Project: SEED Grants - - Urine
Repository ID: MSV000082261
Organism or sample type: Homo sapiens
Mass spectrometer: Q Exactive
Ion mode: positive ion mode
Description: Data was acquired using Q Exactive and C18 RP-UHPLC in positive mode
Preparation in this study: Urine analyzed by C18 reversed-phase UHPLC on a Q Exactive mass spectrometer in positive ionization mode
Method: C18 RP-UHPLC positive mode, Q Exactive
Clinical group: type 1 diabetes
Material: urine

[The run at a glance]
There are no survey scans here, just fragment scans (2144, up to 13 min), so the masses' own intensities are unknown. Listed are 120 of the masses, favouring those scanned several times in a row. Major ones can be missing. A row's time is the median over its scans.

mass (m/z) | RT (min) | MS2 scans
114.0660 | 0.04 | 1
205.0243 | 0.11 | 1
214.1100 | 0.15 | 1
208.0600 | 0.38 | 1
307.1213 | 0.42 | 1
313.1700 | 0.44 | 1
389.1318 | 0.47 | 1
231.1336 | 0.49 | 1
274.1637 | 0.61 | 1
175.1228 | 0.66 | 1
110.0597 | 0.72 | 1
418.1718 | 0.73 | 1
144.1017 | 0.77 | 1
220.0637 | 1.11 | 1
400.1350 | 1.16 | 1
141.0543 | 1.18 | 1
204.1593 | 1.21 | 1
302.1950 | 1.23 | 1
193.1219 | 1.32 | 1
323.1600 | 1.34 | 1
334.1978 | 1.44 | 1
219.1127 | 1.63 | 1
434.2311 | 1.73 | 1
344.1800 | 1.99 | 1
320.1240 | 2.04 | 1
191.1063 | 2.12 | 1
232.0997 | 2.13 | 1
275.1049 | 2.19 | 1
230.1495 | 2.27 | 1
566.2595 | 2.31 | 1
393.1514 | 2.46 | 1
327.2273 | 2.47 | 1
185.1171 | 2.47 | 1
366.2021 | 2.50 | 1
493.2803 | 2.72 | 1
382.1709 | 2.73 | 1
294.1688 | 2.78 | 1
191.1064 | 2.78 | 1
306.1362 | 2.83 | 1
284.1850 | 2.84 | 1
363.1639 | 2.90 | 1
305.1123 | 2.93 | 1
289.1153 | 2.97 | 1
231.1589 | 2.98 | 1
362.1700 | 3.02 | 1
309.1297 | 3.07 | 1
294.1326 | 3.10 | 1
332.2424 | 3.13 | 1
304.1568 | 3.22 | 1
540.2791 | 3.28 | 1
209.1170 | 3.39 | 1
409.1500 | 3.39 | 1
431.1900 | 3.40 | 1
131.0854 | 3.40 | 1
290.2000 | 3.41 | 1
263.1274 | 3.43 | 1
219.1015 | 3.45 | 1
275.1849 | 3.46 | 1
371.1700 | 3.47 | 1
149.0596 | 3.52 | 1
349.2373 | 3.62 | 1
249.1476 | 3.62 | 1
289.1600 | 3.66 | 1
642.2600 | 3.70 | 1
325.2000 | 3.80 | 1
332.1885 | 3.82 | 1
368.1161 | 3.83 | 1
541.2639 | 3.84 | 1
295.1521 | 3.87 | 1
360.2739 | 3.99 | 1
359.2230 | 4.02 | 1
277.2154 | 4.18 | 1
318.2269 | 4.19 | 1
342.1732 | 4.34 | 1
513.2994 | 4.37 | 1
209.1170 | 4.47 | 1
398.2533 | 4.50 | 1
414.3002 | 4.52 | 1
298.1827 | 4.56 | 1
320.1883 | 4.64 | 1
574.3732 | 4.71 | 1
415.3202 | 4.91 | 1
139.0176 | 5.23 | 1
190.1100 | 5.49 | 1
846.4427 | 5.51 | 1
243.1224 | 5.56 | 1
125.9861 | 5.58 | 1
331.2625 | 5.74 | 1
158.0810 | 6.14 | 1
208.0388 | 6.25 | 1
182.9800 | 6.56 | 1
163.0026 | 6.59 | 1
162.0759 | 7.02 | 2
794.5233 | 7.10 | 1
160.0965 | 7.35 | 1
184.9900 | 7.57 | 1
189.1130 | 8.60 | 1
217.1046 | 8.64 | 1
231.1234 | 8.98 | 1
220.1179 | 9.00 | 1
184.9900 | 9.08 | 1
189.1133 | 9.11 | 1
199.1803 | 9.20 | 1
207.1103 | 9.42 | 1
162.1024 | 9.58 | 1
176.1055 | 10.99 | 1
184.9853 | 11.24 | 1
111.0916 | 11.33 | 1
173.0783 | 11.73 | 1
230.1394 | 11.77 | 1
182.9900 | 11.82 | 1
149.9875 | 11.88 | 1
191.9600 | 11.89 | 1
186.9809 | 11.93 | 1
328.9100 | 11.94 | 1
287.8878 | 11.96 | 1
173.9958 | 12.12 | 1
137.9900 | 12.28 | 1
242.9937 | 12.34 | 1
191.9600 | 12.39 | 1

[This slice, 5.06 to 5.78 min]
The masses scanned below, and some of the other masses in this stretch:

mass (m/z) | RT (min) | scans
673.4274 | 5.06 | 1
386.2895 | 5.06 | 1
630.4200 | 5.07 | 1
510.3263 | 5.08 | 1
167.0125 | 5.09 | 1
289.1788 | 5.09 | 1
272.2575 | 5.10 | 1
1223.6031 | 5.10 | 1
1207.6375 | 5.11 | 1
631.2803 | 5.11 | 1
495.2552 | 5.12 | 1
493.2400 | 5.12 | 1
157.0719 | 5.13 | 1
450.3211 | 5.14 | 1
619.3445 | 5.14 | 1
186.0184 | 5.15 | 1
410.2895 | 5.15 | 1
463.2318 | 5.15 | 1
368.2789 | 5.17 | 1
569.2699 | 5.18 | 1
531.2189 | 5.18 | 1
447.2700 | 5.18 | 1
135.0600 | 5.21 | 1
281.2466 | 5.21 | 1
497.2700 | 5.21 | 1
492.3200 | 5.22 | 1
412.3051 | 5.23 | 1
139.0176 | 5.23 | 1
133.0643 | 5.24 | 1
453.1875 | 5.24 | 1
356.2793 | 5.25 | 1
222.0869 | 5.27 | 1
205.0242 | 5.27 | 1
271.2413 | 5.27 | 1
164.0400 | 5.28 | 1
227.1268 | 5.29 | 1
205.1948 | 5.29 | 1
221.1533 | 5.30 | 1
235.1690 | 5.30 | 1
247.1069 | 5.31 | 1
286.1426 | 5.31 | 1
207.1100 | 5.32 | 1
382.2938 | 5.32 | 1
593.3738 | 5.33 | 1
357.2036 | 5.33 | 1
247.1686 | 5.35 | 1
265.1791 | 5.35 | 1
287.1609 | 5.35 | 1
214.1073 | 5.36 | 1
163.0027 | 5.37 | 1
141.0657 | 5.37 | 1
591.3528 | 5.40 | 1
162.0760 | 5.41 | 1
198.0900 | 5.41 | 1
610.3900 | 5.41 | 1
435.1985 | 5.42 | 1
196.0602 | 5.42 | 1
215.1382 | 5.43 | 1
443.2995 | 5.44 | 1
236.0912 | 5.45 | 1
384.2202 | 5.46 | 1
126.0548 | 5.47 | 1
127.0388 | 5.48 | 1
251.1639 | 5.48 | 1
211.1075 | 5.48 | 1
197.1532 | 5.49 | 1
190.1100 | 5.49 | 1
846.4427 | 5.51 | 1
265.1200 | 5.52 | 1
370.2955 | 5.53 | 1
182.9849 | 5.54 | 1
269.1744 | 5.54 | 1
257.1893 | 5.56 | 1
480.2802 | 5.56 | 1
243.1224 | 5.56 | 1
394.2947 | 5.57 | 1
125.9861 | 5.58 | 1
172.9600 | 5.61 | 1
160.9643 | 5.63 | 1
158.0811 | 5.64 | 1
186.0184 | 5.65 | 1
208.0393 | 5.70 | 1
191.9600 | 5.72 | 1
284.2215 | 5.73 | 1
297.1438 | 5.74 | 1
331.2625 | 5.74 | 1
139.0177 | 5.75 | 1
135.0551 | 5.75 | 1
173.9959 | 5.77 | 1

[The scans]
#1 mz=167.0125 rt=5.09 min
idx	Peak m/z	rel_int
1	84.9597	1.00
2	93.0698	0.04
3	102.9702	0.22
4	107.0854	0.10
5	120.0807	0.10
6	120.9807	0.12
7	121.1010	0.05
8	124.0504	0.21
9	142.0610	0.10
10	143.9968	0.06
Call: Reads as inorganic or metal-containing ion. This scan alone may not settle the call. (p = 0.78)

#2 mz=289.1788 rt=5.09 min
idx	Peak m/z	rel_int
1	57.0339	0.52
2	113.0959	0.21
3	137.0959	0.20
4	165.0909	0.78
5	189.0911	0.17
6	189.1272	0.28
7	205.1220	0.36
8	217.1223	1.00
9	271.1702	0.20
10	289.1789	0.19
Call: Ion formula C18H25O3+; adduct and structure open. (p = 0.99).
Peaks: 289.1789 precursor; 271.1702 C18H23O2+ loss of H2O; 217.1223 C14H17O2+ loss of C4H8O; 205.1220 C13H17O2+ loss of C5H8O; 189.1272 C13H17O+; 189.0911 C12H13O2+; 165.0909 C10H13O2+; 137.0959 C9H13O+; 113.0959 C7H13O+; 57.0339 C3H5O+

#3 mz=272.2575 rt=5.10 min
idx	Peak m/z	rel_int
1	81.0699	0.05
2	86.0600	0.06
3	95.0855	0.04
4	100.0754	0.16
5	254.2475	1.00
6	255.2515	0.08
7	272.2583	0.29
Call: Likely formula C16H33NO2 ([M+H]+, ion C16H34NO2+). (p = 0.79).
Peaks: 272.2583 precursor; 254.2475 C16H32NO+ loss of H2O; 100.0754 C5H10NO+; 95.0855 C7H11+; 86.0600 C4H8NO+; 81.0699 C6H9+
Possible structures for C16H33NO2 [M+H]+ (probability): CCCCCCCCCCCCN1CCOC(O)C1 (in silico): 0.11; something else: 0.89

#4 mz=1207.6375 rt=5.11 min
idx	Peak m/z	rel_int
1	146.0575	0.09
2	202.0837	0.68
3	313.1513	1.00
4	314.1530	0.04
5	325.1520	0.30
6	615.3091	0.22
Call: Tentative composition C66H88N8NaO12+. (p = 0.58).
Peaks: 146.0575 C7H9NNaO+

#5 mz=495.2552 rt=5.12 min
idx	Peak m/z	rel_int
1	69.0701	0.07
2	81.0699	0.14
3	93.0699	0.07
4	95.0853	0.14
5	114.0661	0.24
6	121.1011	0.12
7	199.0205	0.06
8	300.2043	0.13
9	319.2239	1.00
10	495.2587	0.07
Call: Likely formula C24H40O9 ([M+Na]+, ion C24H40NaO9+). (p = 0.92).
Peaks: 495.2587 precursor; 319.2239 C18H32NaO3+; 199.0205 C6H8NaO6+; 121.1011 C9H13+; 95.0853 C7H11+; 93.0699 C7H9+; 81.0699 C6H9+; 69.0701 C5H9+

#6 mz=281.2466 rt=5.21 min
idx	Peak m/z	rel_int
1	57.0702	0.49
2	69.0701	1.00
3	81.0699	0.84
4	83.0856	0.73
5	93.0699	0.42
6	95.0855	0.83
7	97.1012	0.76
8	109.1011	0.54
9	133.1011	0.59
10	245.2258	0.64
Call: Ion formula C18H33O2+; adduct and structure open. (p = 1.00). Likely class: Fatty Acyls.
Peaks: 245.2258 C18H29+ loss of 2 H2O; 133.1011 C10H13+; 109.1011 C8H13+; 97.1012 C7H13+; 95.0855 C7H11+; 93.0699 C7H9+; 83.0856 C6H11+; 81.0699 C6H9+; 69.0701 C5H9+; 57.0702 C4H9+

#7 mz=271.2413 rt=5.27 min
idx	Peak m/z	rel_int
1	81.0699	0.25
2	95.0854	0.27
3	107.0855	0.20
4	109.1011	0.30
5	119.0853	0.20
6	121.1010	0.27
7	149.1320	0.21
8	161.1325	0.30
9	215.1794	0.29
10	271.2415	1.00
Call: Ion formula C20H31+; adduct and structure open. (p = 1.00).
Peaks: 271.2415 precursor; 215.1794 C16H23+ loss of C4H8; 161.1325 C12H17+; 149.1320 C11H17+; 121.1010 C9H13+; 119.0853 C9H11+; 109.1011 C8H13+; 107.0855 C8H11+; 95.0854 C7H11+; 81.0699 C6H9+

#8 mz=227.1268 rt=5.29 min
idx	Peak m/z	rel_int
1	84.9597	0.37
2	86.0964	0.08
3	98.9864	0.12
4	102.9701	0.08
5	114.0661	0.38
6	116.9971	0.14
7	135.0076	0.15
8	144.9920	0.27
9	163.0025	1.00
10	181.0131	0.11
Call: Tentative composition C12H19O4+. Possibly formed in the source. Much of the strong signal is not assigned to this ion.

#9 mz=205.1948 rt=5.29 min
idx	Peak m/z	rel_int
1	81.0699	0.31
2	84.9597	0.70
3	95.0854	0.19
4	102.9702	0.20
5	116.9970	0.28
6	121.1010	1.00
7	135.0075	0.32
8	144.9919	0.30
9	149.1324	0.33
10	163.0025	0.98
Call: Ion formula C15H25+; adduct and structure open. Much of the strong signal is not assigned to this ion.

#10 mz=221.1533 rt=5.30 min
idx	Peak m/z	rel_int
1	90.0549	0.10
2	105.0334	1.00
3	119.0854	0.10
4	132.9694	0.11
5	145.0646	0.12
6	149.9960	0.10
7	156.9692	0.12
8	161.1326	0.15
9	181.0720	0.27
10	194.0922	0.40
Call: Tentative composition C14H21O2+. Much of the strong signal is not assigned to this ion.

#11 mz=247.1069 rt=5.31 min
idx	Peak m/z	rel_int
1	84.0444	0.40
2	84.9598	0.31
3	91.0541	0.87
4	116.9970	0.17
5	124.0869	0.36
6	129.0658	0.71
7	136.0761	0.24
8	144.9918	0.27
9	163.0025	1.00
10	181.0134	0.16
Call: Ion formula C13H15N2O3+; adduct and structure open.

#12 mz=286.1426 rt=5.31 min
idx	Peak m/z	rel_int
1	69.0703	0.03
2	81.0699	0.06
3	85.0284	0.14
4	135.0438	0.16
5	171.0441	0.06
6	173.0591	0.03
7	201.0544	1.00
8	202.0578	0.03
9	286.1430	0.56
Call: Neutral formula C17H19NO3 ([M+H]+); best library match Piperine, SMILES O=C(C=CC=Cc1ccc2c(c1)OCO2)N1CCCCC1.
Peaks: 286.1430 precursor; 201.0544 C12H9O3+ from *C(=O)C=CC=Cc1ccc2c(c1)OCO2; 173.0591 C11H9O2+ from *C=CC=Cc1ccc2c(c1)OCO2; 171.0441 C11H7O2+; 135.0438 C8H7O2+

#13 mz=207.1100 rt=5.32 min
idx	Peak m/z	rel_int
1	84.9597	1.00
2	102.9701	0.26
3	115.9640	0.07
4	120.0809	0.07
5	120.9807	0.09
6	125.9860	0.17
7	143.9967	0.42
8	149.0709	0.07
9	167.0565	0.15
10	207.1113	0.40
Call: Tentative composition C9H16N2NaO2+. Another ion of the same compound would help confirm this. Much of the strong signal is not assigned to this ion.

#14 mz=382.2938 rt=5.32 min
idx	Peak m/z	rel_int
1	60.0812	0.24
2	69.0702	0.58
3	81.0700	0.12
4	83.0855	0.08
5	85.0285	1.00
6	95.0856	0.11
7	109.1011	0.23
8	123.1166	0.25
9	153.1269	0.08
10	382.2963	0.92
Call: Ion formula C22H40NO4+; adduct and structure open. (p = 1.00).
Peaks: 382.2963 precursor; 153.1269 C10H17O+; 123.1166 C9H15+; 109.1011 C8H13+; 95.0856 C7H11+; 85.0285 C4H5O2+; 83.0855 C6H11+; 81.0700 C6H9+; 69.0702 C5H9+; 60.0812 C3H10N+

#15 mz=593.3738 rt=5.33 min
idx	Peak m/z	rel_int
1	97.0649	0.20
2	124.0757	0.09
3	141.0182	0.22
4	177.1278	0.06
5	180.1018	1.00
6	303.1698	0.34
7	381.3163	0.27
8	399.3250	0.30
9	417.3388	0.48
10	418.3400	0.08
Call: By mass alone: 124.0757 C7H10NO+, 97.0649 C6H9O+.

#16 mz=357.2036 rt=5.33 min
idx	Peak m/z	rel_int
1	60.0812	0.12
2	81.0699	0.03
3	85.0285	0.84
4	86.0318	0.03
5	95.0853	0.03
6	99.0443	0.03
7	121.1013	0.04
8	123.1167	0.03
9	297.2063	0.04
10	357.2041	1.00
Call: Tentative composition C20H30NaO4+. This scan alone may not settle the call. (p = 0.72).
Peaks: 357.2041 precursor; 297.2063 C17H29O4+ loss of C3HNa; 121.1013 C9H13+; 85.0285 C4H5O2+

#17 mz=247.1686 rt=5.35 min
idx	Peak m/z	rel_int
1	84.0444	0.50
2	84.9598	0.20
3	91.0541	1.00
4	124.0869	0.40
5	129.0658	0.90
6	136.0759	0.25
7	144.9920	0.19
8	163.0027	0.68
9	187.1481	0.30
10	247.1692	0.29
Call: Ion formula C16H23O2+; adduct and structure open.

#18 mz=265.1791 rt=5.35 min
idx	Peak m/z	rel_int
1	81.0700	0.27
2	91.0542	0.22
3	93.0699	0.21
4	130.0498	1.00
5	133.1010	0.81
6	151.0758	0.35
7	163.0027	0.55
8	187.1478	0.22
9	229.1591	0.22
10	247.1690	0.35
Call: Ion formula C16H25O3+; adduct and structure open. (p = 0.94).
Peaks: 247.1690 C16H23O2+ loss of H2O; 229.1591 C16H21O+ loss of 2 H2O; 187.1478 C14H19+ loss of C2H6O3; 151.0758 C9H11O2+; 133.1010 C10H13+; 93.0699 C7H9+; 91.0542 C7H7+; 81.0700 C6H9+

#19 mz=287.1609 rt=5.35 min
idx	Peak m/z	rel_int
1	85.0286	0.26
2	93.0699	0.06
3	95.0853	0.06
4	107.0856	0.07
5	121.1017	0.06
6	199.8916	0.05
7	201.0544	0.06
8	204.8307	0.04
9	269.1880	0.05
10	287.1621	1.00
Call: Ion formula C16H24NaO3+; adduct and structure open. Another ion of the same compound would help confirm this. (p = 0.92).
Peaks: 287.1621 precursor; 121.1017 C9H13+; 107.0856 C8H11+; 95.0853 C7H11+; 93.0699 C7H9+; 85.0286 C4H5O2+

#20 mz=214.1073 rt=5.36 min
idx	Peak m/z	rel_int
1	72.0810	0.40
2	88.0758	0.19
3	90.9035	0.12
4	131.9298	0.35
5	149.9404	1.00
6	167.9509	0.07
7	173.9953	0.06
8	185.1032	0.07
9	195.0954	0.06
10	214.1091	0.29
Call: Tentative composition C10H16NO4+. This scan alone may not settle the call.

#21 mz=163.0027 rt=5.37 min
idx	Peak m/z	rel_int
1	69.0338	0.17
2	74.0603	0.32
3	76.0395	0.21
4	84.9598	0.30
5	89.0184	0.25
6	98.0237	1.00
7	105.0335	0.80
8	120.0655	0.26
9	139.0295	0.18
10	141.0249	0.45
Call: By mass alone: 98.0237 C4H4NO2+.

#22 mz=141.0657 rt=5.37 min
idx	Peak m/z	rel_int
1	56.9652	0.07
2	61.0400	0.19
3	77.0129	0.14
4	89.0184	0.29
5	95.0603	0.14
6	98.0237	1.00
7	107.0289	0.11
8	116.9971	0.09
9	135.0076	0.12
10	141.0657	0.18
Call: Likely formula C6H8N2O2 ([M+H]+, ion C6H9N2O2+). (p = 0.73).
Peaks: 141.0657 precursor; 98.0237 C4H4NO2+ loss of C2H5N; 95.0603 C5H7N2+ loss of CH2O2; 77.0129 C4HN2+

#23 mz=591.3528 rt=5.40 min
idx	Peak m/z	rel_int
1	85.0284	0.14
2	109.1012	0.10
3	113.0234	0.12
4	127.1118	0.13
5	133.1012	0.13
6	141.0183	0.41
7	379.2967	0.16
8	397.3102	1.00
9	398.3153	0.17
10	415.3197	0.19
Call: Likely formula C33H50O9 ([M+H]+, ion C33H51O9+). (p = 0.78). Likely class: Steroids and steroid derivatives.
Peaks: 415.3197 C27H43O3+; 397.3102 C27H41O2+; 141.0183 C6H5O4+; 133.1012 C10H13+; 127.1118 C8H15O+; 113.0234 C5H5O3+; 109.1012 C8H13+; 85.0284 C4H5O2+

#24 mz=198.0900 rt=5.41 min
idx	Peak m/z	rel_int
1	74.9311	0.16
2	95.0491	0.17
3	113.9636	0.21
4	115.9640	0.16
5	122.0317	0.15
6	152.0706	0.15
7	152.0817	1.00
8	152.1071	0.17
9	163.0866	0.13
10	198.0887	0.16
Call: By mass alone: 95.0491 C6H7O+.

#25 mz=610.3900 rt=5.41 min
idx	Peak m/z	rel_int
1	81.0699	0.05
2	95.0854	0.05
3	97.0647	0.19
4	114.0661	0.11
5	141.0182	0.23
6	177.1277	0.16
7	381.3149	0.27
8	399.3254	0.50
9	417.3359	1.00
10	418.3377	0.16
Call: Likely formula C33H52O9 ([M+NH4]+, ion C33H56NO9+). (p = 0.97).
Peaks: 417.3359 C27H45O3+; 399.3254 C27H43O2+; 381.3149 C27H41O+; 177.1277 C12H17O+; 141.0182 C6H5O4+; 97.0647 C6H9O+; 95.0854 C7H11+; 81.0699 C6H9+

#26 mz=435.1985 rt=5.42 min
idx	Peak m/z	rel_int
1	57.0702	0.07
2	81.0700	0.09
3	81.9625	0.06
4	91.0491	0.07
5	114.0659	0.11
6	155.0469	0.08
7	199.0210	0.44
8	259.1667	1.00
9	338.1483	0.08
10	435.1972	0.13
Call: Likely formula C21H32O8 ([M+Na]+, ion C21H32NaO8+). (p = 0.93).
Peaks: 435.1972 precursor; 259.1667 C15H24NaO2+; 199.0210 C6H8NaO6+; 155.0469 C9H8NaO+; 81.0700 C6H9+; 57.0702 C4H9+

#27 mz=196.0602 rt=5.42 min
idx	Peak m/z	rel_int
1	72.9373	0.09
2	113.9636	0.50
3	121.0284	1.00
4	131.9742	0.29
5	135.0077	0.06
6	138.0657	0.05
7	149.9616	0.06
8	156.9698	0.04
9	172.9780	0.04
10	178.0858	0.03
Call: Ion formula C9H10NO4+; adduct and structure open. (p = 1.00).
Peaks: 121.0284 C7H5O2+ loss of C2H5NO2

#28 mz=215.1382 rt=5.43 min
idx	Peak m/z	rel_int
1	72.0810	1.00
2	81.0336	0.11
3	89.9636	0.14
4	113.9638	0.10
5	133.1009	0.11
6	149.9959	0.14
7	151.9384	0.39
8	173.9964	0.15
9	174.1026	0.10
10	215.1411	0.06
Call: Tentative composition C10H19N2O3+. This scan alone may not settle the call. (p = 0.75).
Peaks: 215.1411 precursor; 81.0336 C5H5O+; 72.0810 C4H10N+

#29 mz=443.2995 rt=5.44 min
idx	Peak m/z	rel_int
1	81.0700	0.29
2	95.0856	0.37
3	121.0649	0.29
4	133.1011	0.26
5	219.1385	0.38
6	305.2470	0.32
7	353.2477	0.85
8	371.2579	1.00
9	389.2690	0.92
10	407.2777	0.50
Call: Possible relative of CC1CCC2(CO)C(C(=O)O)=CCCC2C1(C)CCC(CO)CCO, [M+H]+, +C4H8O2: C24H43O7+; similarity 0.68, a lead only. Candidate ion formulas, none certain: C24H43O7+ 0.82. If right, neutral C24H42O7, [M+H]+. Under C24H43O7+: assigned product ions: 407.2777 C24H39O5+, 389.2690 C24H37O4+, 371.2579 C24H35O3+, 353.2477 C24H33O2+, 305.2470 C20H33O2+, 219.1385 C14H19O2+, 133.1011 C10H13+, 121.0649 C8H9O+, 95.0856 C7H11+, 81.0700 C6H9+. Precursor loses 2 H2O to 407.2777, 3 H2O to 389.2690.

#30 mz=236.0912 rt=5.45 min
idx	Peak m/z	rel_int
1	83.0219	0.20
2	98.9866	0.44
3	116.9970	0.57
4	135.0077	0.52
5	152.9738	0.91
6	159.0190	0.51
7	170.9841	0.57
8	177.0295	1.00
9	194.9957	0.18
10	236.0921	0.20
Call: Probably not a sample metabolite as such: calcium adduct ion, CaC6H18N3O4+. (p = 0.68)

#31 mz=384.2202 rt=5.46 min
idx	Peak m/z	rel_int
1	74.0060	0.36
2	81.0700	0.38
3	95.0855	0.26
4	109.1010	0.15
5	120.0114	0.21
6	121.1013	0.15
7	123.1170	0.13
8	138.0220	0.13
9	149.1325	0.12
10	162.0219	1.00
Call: Likely formula C20H33NO4S ([M+H]+, ion C20H34NO4S+). (p = 0.96).
Peaks: 162.0219 C5H8NO3S+; 149.1325 C11H17+; 138.0220 C3H8NO3S+; 123.1170 C9H15+; 121.1013 C9H13+; 120.0114 C3H6NO2S+; 109.1010 C8H13+; 95.0855 C7H11+; 81.0700 C6H9+; 74.0060 C2H4NS+

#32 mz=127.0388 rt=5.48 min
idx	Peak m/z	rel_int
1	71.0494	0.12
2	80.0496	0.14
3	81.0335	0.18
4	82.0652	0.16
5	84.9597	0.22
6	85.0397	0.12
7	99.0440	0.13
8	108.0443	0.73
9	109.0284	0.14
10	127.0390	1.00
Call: Precursor loses H2O to 109.0284, CO to 99.0440, CH2O2 to 81.0335. By mass alone: 109.0284 C6H5O2+, 99.0440 C5H7O2+, 85.0397 C3H5N2O+, 81.0335 C5H5O+, 71.0494 C4H7O+.

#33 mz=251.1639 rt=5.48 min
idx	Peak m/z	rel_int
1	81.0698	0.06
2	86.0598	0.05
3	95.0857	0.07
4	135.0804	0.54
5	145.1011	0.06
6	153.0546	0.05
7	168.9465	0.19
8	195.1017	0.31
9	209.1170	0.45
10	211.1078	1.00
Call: Likely formula C15H22O3 ([M+H]+, ion C15H23O3+). (p = 0.86).
Peaks: 209.1170 C12H17O3+ loss of C3H6; 195.1017 C11H15O3+ loss of C4H8; 153.0546 C8H9O3+ loss of C7H14; 145.1011 C11H13+; 135.0804 C9H11O+; 95.0857 C7H11+; 81.0698 C6H9+

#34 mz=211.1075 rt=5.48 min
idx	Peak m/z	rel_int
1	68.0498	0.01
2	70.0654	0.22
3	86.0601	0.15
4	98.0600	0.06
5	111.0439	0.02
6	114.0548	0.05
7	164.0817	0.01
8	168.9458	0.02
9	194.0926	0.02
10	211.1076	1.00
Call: [M+H]+ of C10H14N2O3; a weak lead is Cyclic-Pro-hyp, O=C1C2CC(O)CN2C(=O)C2CCCN12 or something close to it. (p = 0.61). Likely class: Carboxylic acids and derivatives.
Peaks: 211.1076 precursor; 114.0548 C5H8NO2+ loss of C5H7NO; 111.0439 C6H7O2+; 98.0600 C5H8NO+; 86.0601 C4H8NO+; 70.0654 C4H8N+; 68.0498 C4H6N+

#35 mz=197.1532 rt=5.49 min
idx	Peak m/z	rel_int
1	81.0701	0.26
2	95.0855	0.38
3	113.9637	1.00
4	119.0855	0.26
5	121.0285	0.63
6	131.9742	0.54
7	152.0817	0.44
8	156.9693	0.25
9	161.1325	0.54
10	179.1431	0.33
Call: Likely formula C12H20O2 ([M+H]+, ion C12H21O2+).

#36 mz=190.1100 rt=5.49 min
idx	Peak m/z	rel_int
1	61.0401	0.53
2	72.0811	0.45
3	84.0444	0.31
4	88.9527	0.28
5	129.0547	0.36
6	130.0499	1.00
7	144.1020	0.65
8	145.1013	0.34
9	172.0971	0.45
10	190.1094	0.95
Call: By mass alone: 145.1013 C11H13+, 72.0811 C4H10N+.

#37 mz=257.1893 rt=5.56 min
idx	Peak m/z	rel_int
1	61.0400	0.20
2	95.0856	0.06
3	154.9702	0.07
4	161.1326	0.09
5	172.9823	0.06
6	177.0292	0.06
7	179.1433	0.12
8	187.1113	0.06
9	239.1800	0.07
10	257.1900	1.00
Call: Tentative composition C18H25O+. (p = 0.86).
Peaks: 257.1900 precursor; 239.1800 C18H23+ loss of H2O; 187.1113 C13H15O+ loss of C5H10; 179.1433 C12H19O+ loss of C6H6; 161.1326 C12H17+ loss of C6H8O; 95.0856 C7H11+

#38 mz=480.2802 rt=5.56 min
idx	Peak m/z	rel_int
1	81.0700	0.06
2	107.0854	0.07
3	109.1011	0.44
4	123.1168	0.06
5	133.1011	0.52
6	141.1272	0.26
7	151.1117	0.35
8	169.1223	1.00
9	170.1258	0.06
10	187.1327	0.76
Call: Likely formula C22H38O10 ([M+NH4]+, ion C22H42NO10+). (p = 0.96).
Peaks: 187.1327 C10H19O3+; 169.1223 C10H17O2+; 151.1117 C10H15O+; 141.1272 C9H17O+; 133.1011 C10H13+; 123.1168 C9H15+; 109.1011 C8H13+; 107.0854 C8H11+; 81.0700 C6H9+

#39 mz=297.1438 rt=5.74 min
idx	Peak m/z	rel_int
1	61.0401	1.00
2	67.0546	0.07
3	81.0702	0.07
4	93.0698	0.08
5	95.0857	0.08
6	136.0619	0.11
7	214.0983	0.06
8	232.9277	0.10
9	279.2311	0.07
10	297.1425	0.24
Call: Tentative composition C14H21N2O5+. This spectrum alone may not be enough to confirm it. (p = 0.80).
Peaks: 297.1425 precursor; 95.0857 C7H11+; 93.0698 C7H9+; 81.0702 C6H9+; 67.0546 C5H7+
Possible structures for C14H20N2O5 [M+H]+ (probability): CC(=O)NC(CCCCn1cc(O)c(=O)cc1C)C(=O)O (in silico): 0.07; CC(=O)NC(CCCCn1ccc(=O)c(O)c1C)C(=O)O (in silico): 0.05; something else: 0.88

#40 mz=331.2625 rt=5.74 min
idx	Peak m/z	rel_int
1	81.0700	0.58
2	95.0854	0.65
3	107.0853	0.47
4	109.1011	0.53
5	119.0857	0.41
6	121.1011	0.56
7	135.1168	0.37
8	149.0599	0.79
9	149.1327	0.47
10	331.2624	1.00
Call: A weak lead: FA 22:4;O, C22H36O3, [M+H-H2O]+. (p = 0.79).
Peaks: 331.2624 precursor; 149.1327 C11H17+; 149.0599 C9H9O2+; 135.1168 C10H15+; 121.1011 C9H13+; 119.0857 C9H11+; 109.1011 C8H13+; 107.0853 C8H11+; 95.0854 C7H11+; 81.0700 C6H9+

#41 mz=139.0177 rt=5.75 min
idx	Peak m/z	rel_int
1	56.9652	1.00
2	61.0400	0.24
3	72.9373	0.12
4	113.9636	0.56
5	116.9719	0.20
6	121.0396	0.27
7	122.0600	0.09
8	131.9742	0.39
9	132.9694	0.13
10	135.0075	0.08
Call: Unassigned.

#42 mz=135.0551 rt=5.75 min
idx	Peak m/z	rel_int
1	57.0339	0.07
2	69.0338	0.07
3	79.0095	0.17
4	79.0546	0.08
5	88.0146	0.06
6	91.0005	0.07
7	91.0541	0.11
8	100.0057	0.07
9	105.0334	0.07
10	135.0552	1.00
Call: Tentative composition C7H7N2O+.

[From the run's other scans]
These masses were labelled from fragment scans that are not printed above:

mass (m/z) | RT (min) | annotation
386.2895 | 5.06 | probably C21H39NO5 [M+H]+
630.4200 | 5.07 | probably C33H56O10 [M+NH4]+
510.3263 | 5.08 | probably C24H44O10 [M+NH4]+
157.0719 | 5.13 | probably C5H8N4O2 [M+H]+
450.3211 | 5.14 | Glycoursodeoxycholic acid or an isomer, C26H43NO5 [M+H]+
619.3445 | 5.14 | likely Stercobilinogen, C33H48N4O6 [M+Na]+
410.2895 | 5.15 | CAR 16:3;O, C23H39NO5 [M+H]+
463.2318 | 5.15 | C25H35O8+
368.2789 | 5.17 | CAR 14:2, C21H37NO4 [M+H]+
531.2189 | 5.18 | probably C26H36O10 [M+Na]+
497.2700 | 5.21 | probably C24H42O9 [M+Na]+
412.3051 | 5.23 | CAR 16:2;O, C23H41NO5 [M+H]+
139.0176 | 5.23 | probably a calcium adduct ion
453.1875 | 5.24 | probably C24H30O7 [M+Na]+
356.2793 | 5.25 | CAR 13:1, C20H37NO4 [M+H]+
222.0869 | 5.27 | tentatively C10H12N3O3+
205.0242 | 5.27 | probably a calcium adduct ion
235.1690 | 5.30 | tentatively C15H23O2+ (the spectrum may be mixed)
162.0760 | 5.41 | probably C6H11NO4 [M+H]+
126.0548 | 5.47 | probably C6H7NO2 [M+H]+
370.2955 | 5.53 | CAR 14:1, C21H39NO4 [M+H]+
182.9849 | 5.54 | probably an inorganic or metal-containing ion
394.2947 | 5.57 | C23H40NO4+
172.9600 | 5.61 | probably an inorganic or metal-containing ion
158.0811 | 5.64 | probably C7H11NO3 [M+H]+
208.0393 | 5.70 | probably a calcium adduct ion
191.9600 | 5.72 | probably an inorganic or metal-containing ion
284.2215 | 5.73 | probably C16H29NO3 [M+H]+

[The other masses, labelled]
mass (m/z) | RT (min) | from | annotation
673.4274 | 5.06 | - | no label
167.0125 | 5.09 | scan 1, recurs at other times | probably an inorganic or metal-containing ion (perhaps background, or a peak's tail)
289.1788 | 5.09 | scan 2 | C18H25O3+
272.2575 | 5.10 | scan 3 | probably C16H33NO2 [M+H]+
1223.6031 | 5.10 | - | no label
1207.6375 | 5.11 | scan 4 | tentatively C66H88N8NaO12+
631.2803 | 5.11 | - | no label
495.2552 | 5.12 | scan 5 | probably C24H40O9 [M+Na]+
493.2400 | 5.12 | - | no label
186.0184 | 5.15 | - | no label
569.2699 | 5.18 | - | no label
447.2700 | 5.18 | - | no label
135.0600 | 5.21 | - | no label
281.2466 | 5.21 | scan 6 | C18H33O2+
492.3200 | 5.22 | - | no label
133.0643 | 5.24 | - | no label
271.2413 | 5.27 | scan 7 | C20H31+
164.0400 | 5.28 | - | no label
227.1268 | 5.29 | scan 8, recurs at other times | tentatively C12H19O4+ (the spectrum may be mixed) (perhaps background, or a peak's tail)
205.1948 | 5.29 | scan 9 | probably C15H25+ (the spectrum may be mixed)
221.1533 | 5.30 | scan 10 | tentatively C14H21O2+ (the spectrum may be mixed)
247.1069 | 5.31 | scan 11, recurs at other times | probably C13H15N2O3+ (perhaps background, or a peak's tail)
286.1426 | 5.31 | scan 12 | putatively Piperine, C17H19NO3 [M+H]+
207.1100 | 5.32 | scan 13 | tentatively C9H16N2NaO2+ (the spectrum may be mixed)
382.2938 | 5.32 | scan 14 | C22H40NO4+
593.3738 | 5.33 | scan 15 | no label
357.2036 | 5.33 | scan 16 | tentatively C20H30NaO4+
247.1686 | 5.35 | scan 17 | probably C16H23O2+
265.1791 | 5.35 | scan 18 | C16H25O3+
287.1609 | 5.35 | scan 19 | probably C16H24NaO3+
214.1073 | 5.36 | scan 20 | tentatively C10H16NO4+
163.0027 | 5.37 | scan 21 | no label
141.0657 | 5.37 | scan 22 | probably C6H8N2O2 [M+H]+
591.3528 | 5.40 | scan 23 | probably C33H50O9 [M+H]+
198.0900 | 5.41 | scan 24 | no label
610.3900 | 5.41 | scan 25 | probably C33H52O9 [M+NH4]+
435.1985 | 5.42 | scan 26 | probably C21H32O8 [M+Na]+
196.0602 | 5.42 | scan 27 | C9H10NO4+
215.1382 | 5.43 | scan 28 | tentatively C10H19N2O3+
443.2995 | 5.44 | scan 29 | no label
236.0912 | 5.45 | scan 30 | probably a calcium adduct ion
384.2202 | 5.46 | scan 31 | probably C20H33NO4S [M+H]+
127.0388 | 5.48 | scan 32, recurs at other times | no label (perhaps background, or a peak's tail)
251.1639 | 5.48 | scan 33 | probably C15H22O3 [M+H]+
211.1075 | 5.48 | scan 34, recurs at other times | tentatively Cyclic-Pro-hyp or an isomer, C10H14N2O3 [M+H]+ (perhaps background, or a peak's tail)
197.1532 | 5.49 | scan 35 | probably C12H20O2 [M+H]+
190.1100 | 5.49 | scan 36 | no label
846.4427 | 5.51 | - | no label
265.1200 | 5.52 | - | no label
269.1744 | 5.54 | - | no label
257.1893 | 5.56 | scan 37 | tentatively C18H25O+
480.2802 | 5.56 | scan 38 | probably C22H38O10 [M+NH4]+
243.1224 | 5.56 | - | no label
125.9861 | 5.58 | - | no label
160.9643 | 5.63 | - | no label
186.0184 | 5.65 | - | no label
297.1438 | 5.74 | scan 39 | tentatively C14H21N2O5+
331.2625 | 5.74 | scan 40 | tentatively FA 22:4;O, C22H36O3 [M+H-H2O]+
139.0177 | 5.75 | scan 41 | no label
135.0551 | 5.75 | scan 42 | tentatively C7H7N2O+
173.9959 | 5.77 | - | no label